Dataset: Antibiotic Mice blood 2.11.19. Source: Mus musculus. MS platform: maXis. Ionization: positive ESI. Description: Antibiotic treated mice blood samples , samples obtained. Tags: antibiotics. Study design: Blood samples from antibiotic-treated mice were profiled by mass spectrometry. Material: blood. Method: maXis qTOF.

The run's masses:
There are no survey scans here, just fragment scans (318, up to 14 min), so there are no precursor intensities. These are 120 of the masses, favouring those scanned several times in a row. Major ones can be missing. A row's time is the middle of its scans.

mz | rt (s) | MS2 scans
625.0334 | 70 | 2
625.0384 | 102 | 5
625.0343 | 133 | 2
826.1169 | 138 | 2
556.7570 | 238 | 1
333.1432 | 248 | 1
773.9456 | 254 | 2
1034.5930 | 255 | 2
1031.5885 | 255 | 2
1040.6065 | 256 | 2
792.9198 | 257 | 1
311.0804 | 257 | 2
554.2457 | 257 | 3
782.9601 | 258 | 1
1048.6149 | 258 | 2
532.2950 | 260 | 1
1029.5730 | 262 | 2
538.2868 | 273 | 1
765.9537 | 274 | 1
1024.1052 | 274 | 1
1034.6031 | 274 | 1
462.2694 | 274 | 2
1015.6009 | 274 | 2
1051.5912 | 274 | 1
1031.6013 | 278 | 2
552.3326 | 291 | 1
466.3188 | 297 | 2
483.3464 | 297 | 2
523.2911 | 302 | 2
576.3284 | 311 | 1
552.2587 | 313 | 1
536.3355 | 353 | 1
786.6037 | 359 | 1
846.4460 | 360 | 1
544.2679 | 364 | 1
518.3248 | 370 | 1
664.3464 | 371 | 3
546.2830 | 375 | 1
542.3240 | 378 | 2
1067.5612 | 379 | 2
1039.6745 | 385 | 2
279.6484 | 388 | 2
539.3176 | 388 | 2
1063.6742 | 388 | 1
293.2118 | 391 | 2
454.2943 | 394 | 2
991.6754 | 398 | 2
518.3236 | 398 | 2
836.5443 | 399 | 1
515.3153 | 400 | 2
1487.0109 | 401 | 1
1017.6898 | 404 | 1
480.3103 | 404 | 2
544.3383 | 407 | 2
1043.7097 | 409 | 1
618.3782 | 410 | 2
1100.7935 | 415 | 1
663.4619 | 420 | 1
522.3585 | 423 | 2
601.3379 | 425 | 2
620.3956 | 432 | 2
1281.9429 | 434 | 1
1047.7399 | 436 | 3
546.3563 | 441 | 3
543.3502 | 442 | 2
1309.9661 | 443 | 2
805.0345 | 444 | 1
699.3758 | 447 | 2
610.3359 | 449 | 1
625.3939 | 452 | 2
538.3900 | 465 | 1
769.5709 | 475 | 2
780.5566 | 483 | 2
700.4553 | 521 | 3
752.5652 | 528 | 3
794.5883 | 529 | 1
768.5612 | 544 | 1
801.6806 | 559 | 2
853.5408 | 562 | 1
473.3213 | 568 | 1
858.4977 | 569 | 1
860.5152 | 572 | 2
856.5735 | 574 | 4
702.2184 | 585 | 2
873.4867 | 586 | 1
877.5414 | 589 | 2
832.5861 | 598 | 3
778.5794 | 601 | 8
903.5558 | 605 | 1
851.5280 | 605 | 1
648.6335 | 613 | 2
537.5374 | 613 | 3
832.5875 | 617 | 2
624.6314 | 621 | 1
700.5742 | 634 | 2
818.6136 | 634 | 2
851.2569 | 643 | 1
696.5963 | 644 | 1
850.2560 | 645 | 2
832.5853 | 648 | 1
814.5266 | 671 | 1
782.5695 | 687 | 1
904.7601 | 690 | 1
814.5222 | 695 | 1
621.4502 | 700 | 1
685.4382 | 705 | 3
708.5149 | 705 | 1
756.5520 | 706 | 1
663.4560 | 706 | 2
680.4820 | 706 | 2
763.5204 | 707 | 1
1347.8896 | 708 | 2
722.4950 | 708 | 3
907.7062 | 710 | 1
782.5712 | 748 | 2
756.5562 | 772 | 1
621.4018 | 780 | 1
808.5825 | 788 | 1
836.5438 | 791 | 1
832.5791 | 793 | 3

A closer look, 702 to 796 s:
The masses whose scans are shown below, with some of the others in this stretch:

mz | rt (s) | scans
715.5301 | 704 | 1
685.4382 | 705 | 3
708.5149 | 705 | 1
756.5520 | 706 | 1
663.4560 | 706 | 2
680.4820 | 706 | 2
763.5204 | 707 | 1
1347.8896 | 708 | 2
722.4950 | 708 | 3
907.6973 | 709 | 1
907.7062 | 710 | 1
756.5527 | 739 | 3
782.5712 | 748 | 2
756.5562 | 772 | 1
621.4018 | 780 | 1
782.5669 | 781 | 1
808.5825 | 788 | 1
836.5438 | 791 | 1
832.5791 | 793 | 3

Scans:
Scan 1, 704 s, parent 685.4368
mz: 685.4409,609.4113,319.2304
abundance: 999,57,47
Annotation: Likely Tris(2,4-di-tert-butylphenyl)phosphate, CC(C)(C)c1ccc(OP(=O)(Oc2ccc(C(C)(C)C)cc2C(C)(C)C)Oc2ccc(C(C)(C)C)cc2C(C)(C)C)c(C(C)(C)C)c1 (C42H63O4P, [M+Na]+). Confidence 0.78. Likely class: Organic phosphoric acids and derivatives. Another ion of the same compound would help confirm this.

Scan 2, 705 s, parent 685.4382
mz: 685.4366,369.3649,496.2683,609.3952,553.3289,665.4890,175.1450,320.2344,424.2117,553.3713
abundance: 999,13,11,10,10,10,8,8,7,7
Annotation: Best ion formula, uncertain: C42H63NaO4P+. Another ion of the same compound would help confirm this.

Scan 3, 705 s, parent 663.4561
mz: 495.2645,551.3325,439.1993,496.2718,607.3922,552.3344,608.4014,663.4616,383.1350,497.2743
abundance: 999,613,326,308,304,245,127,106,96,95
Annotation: Comes out with scan 1, and the two masses fit one molecule, C42H63O4P, as [M+Na]+ there and [M+H]+ here. Likely Tris(2,4-di-tert-butylphenyl)phosphate, CC(C)(C)c1ccc(OP(=O)(Oc2ccc(C(C)(C)C)cc2C(C)(C)C)Oc2ccc(C(C)(C)C)cc2C(C)(C)C)c(C(C)(C)C)c1 (C42H63O4P, [M+H]+). Confidence 0.84. Likely class: Organic phosphoric acids and derivatives.
Assigned peaks:
439.1993 C26H32O4P+
495.2645 C30H40O4P+
551.3325 C34H48O4P+
607.3922 C38H56O4P+ loss of C4H8
Ranked candidates for C42H63O4P [M+H]+:
0.84 Tris(2,4-di-tert-butylphenyl)phosphate, CC(C)(C)c1ccc(OP(=O)(Oc2ccc(C(C)(C)C)cc2C(C)(C)C)Oc2ccc(C(C)(C)C)cc2C(C)(C)C)c(C(C)(C)C)c1
0.16 not listed

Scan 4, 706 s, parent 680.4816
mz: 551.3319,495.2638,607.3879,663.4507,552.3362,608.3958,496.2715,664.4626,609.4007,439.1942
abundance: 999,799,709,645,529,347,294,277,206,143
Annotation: Appears at about the same time as scan 1, and together they fit one molecule, C42H63O4P, as [M+Na]+ there and [M+NH4]+ here. Likely Tris(2,4-di-tert-butylphenyl)phosphate, CC(C)(C)c1ccc(OP(=O)(Oc2ccc(C(C)(C)C)cc2C(C)(C)C)Oc2ccc(C(C)(C)C)cc2C(C)(C)C)c(C(C)(C)C)c1 (C42H63O4P, [M+NH4]+). Confidence 0.82. Likely class: Organic phosphoric acids and derivatives.
Assigned peaks:
495.2638 C30H40O4P+
551.3319 C34H48O4P+
607.3879 C38H56O4P+ loss of C4H11N
609.4007 C38H58O4P+ loss of C4H9N
663.4507 C42H64O4P+ loss of NH3
Ranked candidates for C42H63O4P [M+NH4]+:
0.82 Tris(2,4-di-tert-butylphenyl)phosphate, CC(C)(C)c1ccc(OP(=O)(Oc2ccc(C(C)(C)C)cc2C(C)(C)C)Oc2ccc(C(C)(C)C)cc2C(C)(C)C)c(C(C)(C)C)c1
0.18 not listed

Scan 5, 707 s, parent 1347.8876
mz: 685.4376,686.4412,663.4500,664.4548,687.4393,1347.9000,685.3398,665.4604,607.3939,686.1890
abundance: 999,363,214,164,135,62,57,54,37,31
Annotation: Comes out with scan 1, and together they fit one molecule, C42H63O4P, as [M+Na]+ there and [2M+Na]+ here. The ion is then C84H126NaO8P2+.

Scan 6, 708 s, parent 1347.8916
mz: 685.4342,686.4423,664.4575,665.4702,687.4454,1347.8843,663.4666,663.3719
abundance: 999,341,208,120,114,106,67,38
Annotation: Appears at about the same time as scan 1, and the two masses fit one molecule, C42H63O4P, as [M+Na]+ there and [2M+Na]+ here. The ion is then C84H126NaO8P2+.

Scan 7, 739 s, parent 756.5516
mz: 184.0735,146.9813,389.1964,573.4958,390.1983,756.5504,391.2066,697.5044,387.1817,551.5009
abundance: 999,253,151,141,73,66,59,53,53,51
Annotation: Probably PC 34:3, C42H78NO8P, as [M+H]+. Confidence 0.80.
Assigned peaks:
551.5009 C35H67O4+
756.5504 precursor

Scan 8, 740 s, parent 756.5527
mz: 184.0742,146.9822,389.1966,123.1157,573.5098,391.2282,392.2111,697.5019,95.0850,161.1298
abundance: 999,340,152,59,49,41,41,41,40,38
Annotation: Likely formula C42H78NO8P ([M+H]+, ion C42H79NO8P+). Confidence 0.82. Likely class: Glycerophospholipids.
Assigned peaks:
95.0850 C7H11+
123.1157 C9H15+
146.9822 C4H4O4P+

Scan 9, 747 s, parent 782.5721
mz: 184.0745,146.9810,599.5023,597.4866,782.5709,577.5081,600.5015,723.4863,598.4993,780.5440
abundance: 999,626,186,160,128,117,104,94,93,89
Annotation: Best ion formula, uncertain: C42H82NNaO8P+. Another ion of the same compound would help confirm this. Confidence 0.72.
Assigned peaks:
146.9810 C2H5NaO4P+
723.4863 C39H73NaO8P+ loss of C3H9N
782.5709 precursor

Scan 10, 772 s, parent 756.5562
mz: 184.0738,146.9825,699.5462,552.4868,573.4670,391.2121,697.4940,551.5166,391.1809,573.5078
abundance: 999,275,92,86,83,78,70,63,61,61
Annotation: Likely formula C42H79NO8P ([M]+, ion C42H79NO8P+). Confidence 0.73.
Assigned peaks:
146.9825 C4H4O4P+
551.5166 C39H67O+

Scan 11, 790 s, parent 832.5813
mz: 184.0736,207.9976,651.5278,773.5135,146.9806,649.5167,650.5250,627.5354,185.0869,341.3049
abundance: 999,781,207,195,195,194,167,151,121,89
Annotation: Probably PC 40:7, C48H82NO8P, as [M+H]+. Confidence 0.76.
Assigned peaks:
341.3049 C21H41O3+
627.5354 C41H71O4+
773.5135 C45H74O8P+ loss of C3H9N

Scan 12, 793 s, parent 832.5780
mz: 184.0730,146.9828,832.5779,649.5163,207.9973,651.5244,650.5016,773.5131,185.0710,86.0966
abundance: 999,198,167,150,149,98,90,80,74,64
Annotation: Likely formula C48H82NO8P ([M+H]+, ion C48H83NO8P+). Confidence 0.81.
Assigned peaks:
86.0966 C5H12N+
146.9828 C4H4O4P+
773.5131 C45H74O8P+ loss of C3H9N
832.5779 precursor

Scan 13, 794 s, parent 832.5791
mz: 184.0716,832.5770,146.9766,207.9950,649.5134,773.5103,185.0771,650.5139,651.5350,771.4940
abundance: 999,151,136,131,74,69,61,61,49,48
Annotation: Likely formula C48H82NO8P ([M+H]+, ion C48H83NO8P+). Confidence 0.79.
Assigned peaks:
773.5103 C45H74O8P+ loss of C3H9N
832.5770 precursor

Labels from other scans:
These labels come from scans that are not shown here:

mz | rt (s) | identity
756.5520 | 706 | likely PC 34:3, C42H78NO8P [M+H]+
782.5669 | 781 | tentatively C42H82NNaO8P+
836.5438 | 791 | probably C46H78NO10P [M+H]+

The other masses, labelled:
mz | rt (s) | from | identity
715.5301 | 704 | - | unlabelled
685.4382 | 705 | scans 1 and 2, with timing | probably [M+Na]+ of the molecule that gives 663.4560 (likely Tris(2,4-di-tert-butylphenyl)phosphate), usually a lab contaminant
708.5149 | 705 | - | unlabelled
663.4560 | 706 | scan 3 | likely Tris(2,4-di-tert-butylphenyl)phosphate, C42H63O4P [M+H]+, usually a lab contaminant
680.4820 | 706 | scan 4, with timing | probably [M+NH4]+ of the molecule that gives 663.4560 (likely Tris(2,4-di-tert-butylphenyl)phosphate), usually a lab contaminant
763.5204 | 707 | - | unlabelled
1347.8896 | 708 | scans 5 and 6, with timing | probably [2M+Na]+ of the molecule that gives 663.4560 (likely Tris(2,4-di-tert-butylphenyl)phosphate), usually a lab contaminant
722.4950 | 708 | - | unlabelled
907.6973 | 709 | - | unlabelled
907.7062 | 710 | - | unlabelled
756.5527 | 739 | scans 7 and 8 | likely PC 34:3, C42H78NO8P [M+H]+
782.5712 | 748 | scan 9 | tentatively C42H82NNaO8P+
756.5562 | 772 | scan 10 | probably C42H79NO8P [M]+
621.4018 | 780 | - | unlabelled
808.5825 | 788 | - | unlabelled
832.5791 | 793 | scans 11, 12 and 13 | likely PC 40:7, C48H82NO8P [M+H]+

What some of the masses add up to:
- At 706 s, 4 masses probably come from one molecule, likely Tris(2,4-di-tert-butylphenyl)phosphate (C42H63O4P), usually a lab contaminant: 663.4560 [M+H]+, 685.4382 [M+Na]+, 680.4820 [M+NH4]+ and 1347.8896 [2M+Na]+.